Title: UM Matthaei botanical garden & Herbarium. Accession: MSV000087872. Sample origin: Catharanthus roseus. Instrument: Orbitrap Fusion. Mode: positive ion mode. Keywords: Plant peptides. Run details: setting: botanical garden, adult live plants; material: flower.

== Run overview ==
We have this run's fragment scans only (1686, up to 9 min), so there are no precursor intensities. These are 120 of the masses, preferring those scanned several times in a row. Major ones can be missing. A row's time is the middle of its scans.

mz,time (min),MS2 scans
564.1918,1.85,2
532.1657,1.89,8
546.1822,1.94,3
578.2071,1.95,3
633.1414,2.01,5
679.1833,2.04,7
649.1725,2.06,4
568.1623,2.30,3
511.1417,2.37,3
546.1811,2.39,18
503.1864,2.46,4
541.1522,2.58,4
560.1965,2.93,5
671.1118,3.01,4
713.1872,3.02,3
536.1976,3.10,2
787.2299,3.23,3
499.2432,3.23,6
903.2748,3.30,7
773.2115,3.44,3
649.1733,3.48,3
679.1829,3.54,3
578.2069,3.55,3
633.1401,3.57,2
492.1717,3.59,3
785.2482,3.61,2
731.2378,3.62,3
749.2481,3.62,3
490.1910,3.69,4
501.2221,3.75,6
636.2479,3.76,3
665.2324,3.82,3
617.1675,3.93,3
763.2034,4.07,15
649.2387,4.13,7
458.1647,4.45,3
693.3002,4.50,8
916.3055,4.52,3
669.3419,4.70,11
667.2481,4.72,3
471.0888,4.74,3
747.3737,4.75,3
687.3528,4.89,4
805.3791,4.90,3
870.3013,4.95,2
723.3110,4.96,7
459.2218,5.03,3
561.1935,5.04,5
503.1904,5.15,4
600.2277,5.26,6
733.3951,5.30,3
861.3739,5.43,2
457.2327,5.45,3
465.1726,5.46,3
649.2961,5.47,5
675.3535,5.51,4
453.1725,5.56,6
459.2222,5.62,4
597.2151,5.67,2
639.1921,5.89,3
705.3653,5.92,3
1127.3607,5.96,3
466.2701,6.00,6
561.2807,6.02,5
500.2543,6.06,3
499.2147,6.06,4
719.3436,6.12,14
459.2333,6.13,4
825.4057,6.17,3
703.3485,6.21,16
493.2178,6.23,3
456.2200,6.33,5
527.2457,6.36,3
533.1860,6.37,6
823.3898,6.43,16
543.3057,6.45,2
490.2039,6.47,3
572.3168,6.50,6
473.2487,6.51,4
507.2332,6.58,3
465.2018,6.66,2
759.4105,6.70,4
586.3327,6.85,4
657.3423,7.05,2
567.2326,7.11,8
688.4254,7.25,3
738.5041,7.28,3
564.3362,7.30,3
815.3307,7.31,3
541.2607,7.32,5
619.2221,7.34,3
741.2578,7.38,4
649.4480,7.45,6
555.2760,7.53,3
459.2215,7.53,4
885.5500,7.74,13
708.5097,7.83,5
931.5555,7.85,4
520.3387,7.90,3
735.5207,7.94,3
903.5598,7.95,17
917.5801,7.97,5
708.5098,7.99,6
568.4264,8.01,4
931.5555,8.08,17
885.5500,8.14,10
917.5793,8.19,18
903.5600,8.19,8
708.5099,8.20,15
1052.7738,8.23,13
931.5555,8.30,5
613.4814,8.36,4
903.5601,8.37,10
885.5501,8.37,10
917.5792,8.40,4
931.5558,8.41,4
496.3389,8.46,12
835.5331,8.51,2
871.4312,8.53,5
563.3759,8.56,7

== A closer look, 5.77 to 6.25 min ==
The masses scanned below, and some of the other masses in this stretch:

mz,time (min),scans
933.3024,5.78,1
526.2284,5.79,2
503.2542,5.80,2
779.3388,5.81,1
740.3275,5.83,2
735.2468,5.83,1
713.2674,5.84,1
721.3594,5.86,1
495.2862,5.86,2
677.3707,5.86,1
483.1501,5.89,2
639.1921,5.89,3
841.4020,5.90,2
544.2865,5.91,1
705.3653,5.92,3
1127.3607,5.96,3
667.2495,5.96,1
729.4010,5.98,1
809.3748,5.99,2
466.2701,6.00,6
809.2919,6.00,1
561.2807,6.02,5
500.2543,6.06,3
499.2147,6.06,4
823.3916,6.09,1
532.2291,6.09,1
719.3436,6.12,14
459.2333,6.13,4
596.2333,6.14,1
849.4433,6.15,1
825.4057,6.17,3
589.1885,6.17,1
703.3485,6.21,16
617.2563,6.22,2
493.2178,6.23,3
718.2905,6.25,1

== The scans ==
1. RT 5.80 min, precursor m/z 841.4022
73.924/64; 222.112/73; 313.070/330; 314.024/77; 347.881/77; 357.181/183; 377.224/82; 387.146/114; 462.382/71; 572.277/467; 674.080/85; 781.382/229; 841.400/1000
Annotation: [M+H]+ of C46H56N4O11; a weak lead is CCC(=O)C(O)C1CN(C=O)CCc2c([nH]c3ccccc23)C(C(=O)OC)(c2cc3c(cc2OC)N(C)C2C(O)(C(=O)OC)C(OC(C)=O)C4(CC)C=CCN5CCC32C54)C1 or something close to it.
Structure candidates for C46H56N4O11 [M+H]+, most likely first:
- CCC(=O)C(O)C1CN(C=O)CCc2c([nH]c3ccccc23)C(C(=O)OC)(c2cc3c(cc2OC)N(C)C2C(O)(C(=O)OC)C(OC(C)=O)C4(CC)C=CCN5CCC32C54)C1: 0.33
- CCC1(O)CC2CC(C(=O)OC)(c3cc4c(cc3OC)N(C=O)C3C(O)(C(=O)OC)C(OC(C)=O)C5(CC)C=CCN6CCC43C65)c3[nH]c4ccccc4c3CC[N+]([O-])(C2)C1: 0.05
- CCC1(O)CN2CCc3c([nH]c4ccccc34)C(C(=O)OC)(c3cc4c(cc3OC)N(C=O)C3C(O)(C(=O)OC)C(OC(C)=O)C5(CC)C=CCN6CCC43C65)CC(C2)C1O: 0.04
- CCC(O)CC1CN(C=O)CCc2c([nH]c3ccccc23)C(C(=O)OC)(c2cc3c(cc2OC)N(C=O)C2C(O)(C(=O)OC)C(OC(C)=O)C4(CC)C=CCN5CCC32C54)C1: 0.03
- not listed: 0.55
Fragment ions:
- m/z 841.400 C46H57N4O11+ (precursor)
- m/z 781.382 C44H53N4O9+
- m/z 387.146 C22H19N4O3+
- m/z 377.224 C29H29+
- m/z 357.181 C20H25N2O4+
- m/z 313.070 C17H13O6+
- m/z 222.112 C12H16NO3+

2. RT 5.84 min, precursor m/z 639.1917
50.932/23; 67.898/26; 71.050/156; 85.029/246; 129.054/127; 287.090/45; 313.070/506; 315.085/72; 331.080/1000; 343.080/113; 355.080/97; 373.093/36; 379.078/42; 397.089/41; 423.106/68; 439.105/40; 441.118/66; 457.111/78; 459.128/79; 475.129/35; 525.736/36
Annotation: Ion C29H35O16+, likely [M+H]+ of C29H34O16; structure open.
Fragment ions:
- m/z 459.128 C23H23O10+
- m/z 457.111 C23H21O10+
- m/z 441.118 C23H21O9+
- m/z 355.080 C19H15O7+
- m/z 343.080 C18H15O7+
- m/z 331.080 C17H15O7+
- m/z 315.085 C17H15O6+
- m/z 313.070 C17H13O6+
- m/z 287.090 C16H15O5+
- m/z 129.054 C6H9O3+
- m/z 85.029 C4H5O2+
- m/z 71.050 C4H7O+

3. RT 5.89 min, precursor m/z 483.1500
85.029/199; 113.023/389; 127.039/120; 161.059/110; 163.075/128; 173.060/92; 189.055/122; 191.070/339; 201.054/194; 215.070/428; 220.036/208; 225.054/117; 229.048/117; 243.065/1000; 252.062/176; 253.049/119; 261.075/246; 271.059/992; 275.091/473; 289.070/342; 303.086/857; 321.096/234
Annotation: Ion C22H27O12+, likely [M+H]+ of C22H26O12; structure open.
Fragment ions:
- m/z 321.096 C16H17O7+
- m/z 303.086 C16H15O6+
- m/z 289.070 C15H13O6+
- m/z 275.091 C15H15O5+
- m/z 271.059 C15H11O5+
- m/z 261.075 C14H13O5+
- m/z 253.049 C15H9O4+
- m/z 252.062 C12H12O6+•
- m/z 243.065 C14H11O4+
- m/z 229.048 C13H9O4+
- m/z 225.054 C14H9O3+
- m/z 220.036 C11H8O5+•
- m/z 215.070 C13H11O3+
- m/z 201.054 C12H9O3+
- m/z 191.070 C11H11O3+
- m/z 189.055 C11H9O3+
- m/z 173.060 C11H9O2+
- m/z 163.075 C10H11O2+
- m/z 161.059 C10H9O2+
- m/z 127.039 C6H7O3+
- m/z 113.023 C5H5O3+
- m/z 85.029 C4H5O2+

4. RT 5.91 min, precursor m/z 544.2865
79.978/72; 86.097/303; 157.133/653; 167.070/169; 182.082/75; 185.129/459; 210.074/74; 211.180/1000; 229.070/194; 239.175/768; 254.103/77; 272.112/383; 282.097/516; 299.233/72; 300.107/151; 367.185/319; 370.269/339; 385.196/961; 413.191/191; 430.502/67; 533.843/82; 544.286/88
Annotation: Small ions: 86.097 C5H12N+. Often a marker: 86.097 (leucine or isoleucine immonium); isomers are possible. Tentative formulas, best first: C25H42N3O10+, score 0.16. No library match.

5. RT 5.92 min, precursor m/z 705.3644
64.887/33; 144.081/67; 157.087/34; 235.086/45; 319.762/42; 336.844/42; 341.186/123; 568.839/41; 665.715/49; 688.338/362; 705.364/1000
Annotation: Tentative composition C42H49N4O6+.
Fragment ions:
- m/z 705.364 C42H49N4O6+ (precursor)
- m/z 688.338 C42H46N3O6+
- m/z 341.186 C20H25N2O3+
- m/z 235.086 C15H11N2O+
- m/z 144.081 C10H10N+

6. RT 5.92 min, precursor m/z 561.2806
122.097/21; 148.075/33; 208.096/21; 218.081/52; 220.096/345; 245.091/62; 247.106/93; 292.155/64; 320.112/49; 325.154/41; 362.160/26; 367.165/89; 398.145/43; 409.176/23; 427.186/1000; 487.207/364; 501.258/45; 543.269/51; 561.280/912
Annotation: Ion C29H41N2O9+, likely [M+H]+ of C29H40N2O9; structure open.
Fragment ions:
- m/z 561.280 C29H41N2O9+ (precursor)
- m/z 543.269 C29H39N2O8+
- m/z 501.258 C27H37N2O7+
- m/z 487.207 C25H31N2O8+
- m/z 427.186 C23H27N2O6+
- m/z 398.145 C18H24NO9+
- m/z 367.165 C21H23N2O4+
- m/z 325.154 C19H21N2O3+
- m/z 320.112 C16H18NO6+
- m/z 292.155 C16H22NO4+
- m/z 247.106 C13H15N2O3+
- m/z 245.091 C13H13N2O3+
- m/z 220.096 C12H14NO3+
- m/z 218.081 C12H12NO3+

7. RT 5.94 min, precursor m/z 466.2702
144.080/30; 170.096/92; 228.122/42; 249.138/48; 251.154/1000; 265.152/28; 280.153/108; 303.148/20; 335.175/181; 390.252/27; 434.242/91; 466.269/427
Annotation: Ion C27H36N3O4+, likely [M+H]+ of C27H35N3O4; structure open.
Fragment ions:
- m/z 466.269 C27H36N3O4+ (precursor)
- m/z 434.242 C26H32N3O3+
- m/z 335.175 C21H23N2O2+
- m/z 280.153 C15H22NO4+
- m/z 251.154 C17H19N2+
- m/z 249.138 C17H17N2+
- m/z 228.122 C11H18NO4+
- m/z 170.096 C12H12N+

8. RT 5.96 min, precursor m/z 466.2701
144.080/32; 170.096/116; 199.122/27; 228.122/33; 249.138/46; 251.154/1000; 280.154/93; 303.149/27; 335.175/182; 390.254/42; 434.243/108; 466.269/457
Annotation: Ion C27H36N3O4+, likely [M+H]+ of C27H35N3O4; structure open.
Fragment ions:
- m/z 466.269 C27H36N3O4+ (precursor)
- m/z 434.243 C26H32N3O3+
- m/z 390.254 C25H32N3O+
- m/z 335.175 C21H23N2O2+
- m/z 280.154 C15H22NO4+
- m/z 251.154 C17H19N2+
- m/z 249.138 C17H17N2+
- m/z 170.096 C12H12N+

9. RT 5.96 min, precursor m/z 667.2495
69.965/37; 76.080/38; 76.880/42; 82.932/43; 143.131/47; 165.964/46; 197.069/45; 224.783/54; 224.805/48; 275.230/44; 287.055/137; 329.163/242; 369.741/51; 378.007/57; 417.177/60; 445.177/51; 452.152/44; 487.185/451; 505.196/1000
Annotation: Tentative composition C32H41O15+. What was isolated is the M+2 isotope of that ion.

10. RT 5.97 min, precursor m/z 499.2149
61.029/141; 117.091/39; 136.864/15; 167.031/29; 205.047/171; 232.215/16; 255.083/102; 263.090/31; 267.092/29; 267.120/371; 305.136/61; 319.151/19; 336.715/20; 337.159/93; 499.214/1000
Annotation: [M+Na]+ of C22H36O11; a weak lead is C=CC1C(OC2OC(CO)C(O)C(O)C2O)OC=C(C(=O)OC)C1CC(OC)OCCCC or something close to it.
Fragment ions:
- m/z 499.214 C22H36NaO11+ (precursor)
- m/z 319.151 C16H24NaO5+
- m/z 305.136 C15H22NaO5+
- m/z 267.120 C12H20NaO5+
- m/z 263.090 C14H15O5+
- m/z 255.083 C10H16NaO6+
- m/z 205.047 C9H10NaO4+
- m/z 167.031 C6H8NaO4+
- m/z 117.091 C6H13O2+
- m/z 61.029 C2H5O2+

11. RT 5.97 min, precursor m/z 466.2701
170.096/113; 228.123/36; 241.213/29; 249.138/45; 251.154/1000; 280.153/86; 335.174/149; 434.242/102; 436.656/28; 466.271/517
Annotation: Ion C27H36N3O4+, likely [M+H]+ of C27H35N3O4; structure open.
Fragment ions:
- m/z 466.271 C27H36N3O4+ (precursor)
- m/z 434.242 C26H32N3O3+
- m/z 335.174 C21H23N2O2+
- m/z 280.153 C15H22NO4+
- m/z 251.154 C17H19N2+
- m/z 249.138 C17H17N2+
- m/z 170.096 C12H12N+

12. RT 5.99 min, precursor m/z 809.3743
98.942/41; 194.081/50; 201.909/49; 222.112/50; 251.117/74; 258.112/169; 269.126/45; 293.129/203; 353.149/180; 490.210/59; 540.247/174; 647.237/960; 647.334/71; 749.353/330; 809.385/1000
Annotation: Ion C45H53N4O10+, likely [M+H]+ of C45H52N4O10; structure open.
Fragment ions:
- m/z 809.385 C45H53N4O10+ (precursor)
- m/z 749.353 C43H49N4O8+
- m/z 353.149 C20H21N2O4+
- m/z 293.129 C18H17N2O2+
- m/z 258.112 C15H16NO3+
- m/z 251.117 C16H15N2O+
- m/z 222.112 C12H16NO3+
- m/z 194.081 C10H12NO3+

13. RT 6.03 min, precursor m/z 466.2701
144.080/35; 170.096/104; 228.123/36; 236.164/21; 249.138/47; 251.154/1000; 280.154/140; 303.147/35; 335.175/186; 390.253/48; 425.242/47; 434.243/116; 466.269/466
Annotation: Ion C27H36N3O4+, likely [M+H]+ of C27H35N3O4; structure open.
Fragment ions:
- m/z 466.269 C27H36N3O4+ (precursor)
- m/z 434.243 C26H32N3O3+
- m/z 425.242 C25H33N2O4+
- m/z 390.253 C25H32N3O+
- m/z 335.175 C21H23N2O2+
- m/z 280.154 C15H22NO4+
- m/z 251.154 C17H19N2+
- m/z 249.138 C17H17N2+
- m/z 170.096 C12H12N+

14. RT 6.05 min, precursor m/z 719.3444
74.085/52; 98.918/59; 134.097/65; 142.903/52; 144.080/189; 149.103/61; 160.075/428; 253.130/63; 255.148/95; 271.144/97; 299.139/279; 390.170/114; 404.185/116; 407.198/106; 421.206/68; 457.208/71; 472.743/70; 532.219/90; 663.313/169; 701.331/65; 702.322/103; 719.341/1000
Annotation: Small ions: 144.080 C10H10N+, 134.097 C9H12N+. Tentative formulas, best first: C42H47N4O7+, score 0.12. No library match.

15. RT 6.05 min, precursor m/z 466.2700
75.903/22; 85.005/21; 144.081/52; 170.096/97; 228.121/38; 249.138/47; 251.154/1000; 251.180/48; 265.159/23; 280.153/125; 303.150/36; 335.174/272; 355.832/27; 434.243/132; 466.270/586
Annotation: Ion C27H36N3O4+, likely [M+H]+ of C27H35N3O4; structure open.
Fragment ions:
- m/z 466.270 C27H36N3O4+ (precursor)
- m/z 434.243 C26H32N3O3+
- m/z 335.174 C21H23N2O2+
- m/z 280.153 C15H22NO4+
- m/z 251.180 C19H23+
- m/z 251.154 C17H19N2+
- m/z 249.138 C17H17N2+
- m/z 170.096 C12H12N+
- m/z 144.081 C10H10N+

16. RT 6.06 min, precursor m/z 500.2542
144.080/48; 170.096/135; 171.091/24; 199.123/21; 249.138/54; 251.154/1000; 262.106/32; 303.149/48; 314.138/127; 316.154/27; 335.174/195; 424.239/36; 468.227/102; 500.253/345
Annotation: The ion is C30H34N3O4+.
Fragment ions:
- m/z 500.253 C30H34N3O4+ (precursor)
- m/z 468.227 C29H30N3O3+
- m/z 335.174 C21H23N2O2+
- m/z 314.138 C18H20NO4+
- m/z 303.149 C20H19N2O+
- m/z 251.154 C17H19N2+
- m/z 249.138 C17H17N2+
- m/z 170.096 C12H12N+
- m/z 144.080 C10H10N+

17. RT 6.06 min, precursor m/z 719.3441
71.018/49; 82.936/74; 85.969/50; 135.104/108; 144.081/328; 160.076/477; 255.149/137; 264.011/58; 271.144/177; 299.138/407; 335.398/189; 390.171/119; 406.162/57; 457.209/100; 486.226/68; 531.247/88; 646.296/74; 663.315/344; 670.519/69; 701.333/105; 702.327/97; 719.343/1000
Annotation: Tentative composition C42H47N4O7+.
Fragment ions:
- m/z 719.343 C42H47N4O7+ (precursor)
- m/z 701.333 C42H45N4O6+
- m/z 663.315 C39H43N4O6+
- m/z 531.247 C31H35N2O6+
- m/z 457.209 C23H29N4O6+
- m/z 406.162 C19H24N3O7+
- m/z 390.171 C24H24NO4+
- m/z 299.138 C17H19N2O3+
- m/z 271.144 C16H19N2O2+
- m/z 255.149 C16H19N2O+
- m/z 160.076 C10H10NO+
- m/z 144.081 C10H10N+
- m/z 135.104 C9H13N+•

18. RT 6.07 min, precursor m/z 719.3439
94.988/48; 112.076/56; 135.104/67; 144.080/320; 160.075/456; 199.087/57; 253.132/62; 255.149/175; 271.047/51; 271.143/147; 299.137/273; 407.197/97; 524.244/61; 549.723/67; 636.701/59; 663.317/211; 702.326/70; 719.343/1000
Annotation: Tentative composition C42H47N4O7+.
Fragment ions:
- m/z 719.343 C42H47N4O7+ (precursor)
- m/z 663.317 C39H43N4O6+
- m/z 524.244 C33H34NO5+
- m/z 407.197 C24H27N2O4+
- m/z 299.137 C17H19N2O3+
- m/z 271.143 C16H19N2O2+
- m/z 271.047 C12H7N4O4+
- m/z 255.149 C16H19N2O+
- m/z 253.132 C16H17N2O+
- m/z 199.087 C12H11N2O+
- m/z 160.075 C10H10NO+
- m/z 144.080 C10H10N+
- m/z 135.104 C9H13N+•
- m/z 112.076 C6H10NO+

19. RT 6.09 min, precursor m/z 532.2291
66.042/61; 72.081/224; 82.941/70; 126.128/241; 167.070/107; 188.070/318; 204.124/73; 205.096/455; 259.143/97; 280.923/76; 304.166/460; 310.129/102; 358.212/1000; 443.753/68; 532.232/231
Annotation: Small ions: 126.128 C8H16N+, 72.081 C4H10N+. Tentative formulas, best first: C26H34N3O9+, score 0.16. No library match.

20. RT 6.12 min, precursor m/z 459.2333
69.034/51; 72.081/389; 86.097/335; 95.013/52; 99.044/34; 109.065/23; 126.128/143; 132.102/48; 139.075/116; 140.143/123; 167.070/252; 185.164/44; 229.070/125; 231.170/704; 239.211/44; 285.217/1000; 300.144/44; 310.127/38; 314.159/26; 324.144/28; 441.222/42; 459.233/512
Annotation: Tentative formulas, best first: C21H35N2O9+, score 0.88. If right, neutral C21H34N2O9, [M+H]+. If C21H35N2O9+: peaks explained: 441.222 C21H33N2O8+, 300.144 C14H22NO6+, 285.217 C15H29N2O3+, 239.211 C14H27N2O+, 231.170 C11H23N2O3+, 229.070 C10H13O6+, 185.164 C10H21N2O+, 167.070 C9H11O3+, 140.143 C9H18N+, 139.075 C8H11O2+, 132.102 C6H14NO2+, 126.128 C8H16N+, 95.013 C5H3O2+, 86.097 C5H12N+, 72.081 C4H10N+, 69.034 C4H5O+. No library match.

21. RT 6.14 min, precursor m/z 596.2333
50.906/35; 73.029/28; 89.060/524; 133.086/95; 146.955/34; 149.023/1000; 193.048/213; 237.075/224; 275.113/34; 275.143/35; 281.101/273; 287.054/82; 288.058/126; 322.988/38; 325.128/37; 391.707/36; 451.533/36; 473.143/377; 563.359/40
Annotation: Ion C28H38NO13+, likely [M+NH4]+ of C28H34O13; structure open.
Structure candidates for C28H34O13 [M+NH4]+, most likely first:
- O=C(OCCOCCO)c1ccccc1C(=O)OCCOCCOC(=O)c1ccccc1C(=O)OCCOCCO: 0.27
- not listed: 0.73
Fragment ions:
- m/z 287.054 C15H11O6+
- m/z 281.101 C14H17O6+
- m/z 237.075 C12H13O5+
- m/z 149.023 C8H5O3+
- m/z 133.086 C6H13O3+
- m/z 89.060 C4H9O2+

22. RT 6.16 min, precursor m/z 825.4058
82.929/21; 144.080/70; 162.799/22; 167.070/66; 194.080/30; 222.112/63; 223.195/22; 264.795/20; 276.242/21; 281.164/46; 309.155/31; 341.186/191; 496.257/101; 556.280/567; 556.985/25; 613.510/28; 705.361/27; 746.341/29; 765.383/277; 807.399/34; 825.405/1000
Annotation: Level 3: C46H56N4O10 | [M+H]+ | CCC(=O)CC1CN(C=O)CCc2c([nH]c3ccccc23)C(C(=O)OC)(c2cc3c(cc2OC)N(C)C2C(O)(C(=O)OC)C(OC(C)=O)C4(CC)C=CCN5CCC32C54)C1 or isomer.
Fragment ions:
- m/z 825.405 C46H57N4O10+ (precursor)
- m/z 807.399 C46H55N4O9+
- m/z 765.383 C44H53N4O8+
- m/z 556.280 C33H38N3O5+
- m/z 341.186 C20H25N2O3+
- m/z 281.164 C18H21N2O+
- m/z 222.112 C12H16NO3+
- m/z 194.080 C10H12NO3+
- m/z 167.070 C9H11O3+
- m/z 144.080 C10H10N+

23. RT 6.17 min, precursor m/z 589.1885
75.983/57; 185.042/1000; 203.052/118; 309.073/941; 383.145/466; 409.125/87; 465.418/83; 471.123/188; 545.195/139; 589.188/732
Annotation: Tentative composition C27H34NaO13+.
Fragment ions:
- m/z 589.188 C27H34NaO13+ (precursor)
- m/z 471.123 C22H24NaO10+
- m/z 409.125 C21H22NaO7+
- m/z 383.145 C20H24NaO6+
- m/z 309.073 C16H14NaO5+
- m/z 203.052 C6H12NaO6+
- m/z 185.042 C6H10NaO5+

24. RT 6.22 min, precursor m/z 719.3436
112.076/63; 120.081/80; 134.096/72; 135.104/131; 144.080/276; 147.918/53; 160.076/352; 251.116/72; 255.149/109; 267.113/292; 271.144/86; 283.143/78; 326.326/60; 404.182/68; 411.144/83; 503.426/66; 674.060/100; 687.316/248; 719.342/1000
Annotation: Precursor loses CH4O to 687.316. Small ions: 144.080 C10H10N+, 134.096 C9H12N+, 120.081 C8H10N+, 112.076 C6H10NO+. Often a marker: 120.081 (phenylalanine immonium); isomers are possible. No formula scored well. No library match.

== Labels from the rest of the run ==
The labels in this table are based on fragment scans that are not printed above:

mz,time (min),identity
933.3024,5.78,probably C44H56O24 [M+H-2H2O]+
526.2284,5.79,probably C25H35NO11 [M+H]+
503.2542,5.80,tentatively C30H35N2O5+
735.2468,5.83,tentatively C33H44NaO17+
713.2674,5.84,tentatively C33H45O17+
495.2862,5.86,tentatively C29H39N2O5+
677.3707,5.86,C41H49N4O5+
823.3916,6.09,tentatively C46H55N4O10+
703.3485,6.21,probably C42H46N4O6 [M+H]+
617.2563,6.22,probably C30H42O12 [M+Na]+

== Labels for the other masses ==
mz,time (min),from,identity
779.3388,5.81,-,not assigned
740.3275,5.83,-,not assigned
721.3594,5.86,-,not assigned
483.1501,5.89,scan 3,probably C22H26O12 [M+H]+
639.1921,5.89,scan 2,probably C29H34O16 [M+H]+
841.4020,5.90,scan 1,"tentatively CCC(=O)C(O)C1CN(C=O)CCc2c([nH]c3ccccc23)C(C(=O)OC)(c2cc3c(cc2OC)N(C)C2C(O)(C(=O)OC)C(OC(C)=O)C4(CC)C=CCN5CCC32C54)C1 or an isomer, C46H56N4O11 [M+H]+"
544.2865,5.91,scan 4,not assigned
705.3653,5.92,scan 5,tentatively C42H49N4O6+
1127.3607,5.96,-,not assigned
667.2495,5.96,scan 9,perhaps an isotope peak of C32H41O15+
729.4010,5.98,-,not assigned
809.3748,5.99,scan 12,probably C45H52N4O10 [M+H]+
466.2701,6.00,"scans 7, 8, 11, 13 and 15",probably C27H35N3O4 [M+H]+
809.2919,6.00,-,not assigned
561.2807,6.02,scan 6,probably C29H40N2O9 [M+H]+
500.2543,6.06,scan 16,C30H34N3O4+
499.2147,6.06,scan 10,"tentatively C=CC1C(OC2OC(CO)C(O)C(O)C2O)OC=C(C(=O)OC)C1CC(OC)OCCCC or an isomer, C22H36O11 [M+Na]+"
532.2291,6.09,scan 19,not assigned
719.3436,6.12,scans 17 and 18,tentatively C42H47N4O7+
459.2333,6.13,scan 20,not assigned
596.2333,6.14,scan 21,probably C28H34O13 [M+NH4]+
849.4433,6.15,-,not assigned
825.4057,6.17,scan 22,"tentatively CCC(=O)CC1CN(C=O)CCc2c([nH]c3ccccc23)C(C(=O)OC)(c2cc3c(cc2OC)N(C)C2C(O)(C(=O)OC)C(OC(C)=O)C4(CC)C=CCN5CCC32C54)C1 or an isomer, C46H56N4O10 [M+H]+"
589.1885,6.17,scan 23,tentatively C27H34NaO13+
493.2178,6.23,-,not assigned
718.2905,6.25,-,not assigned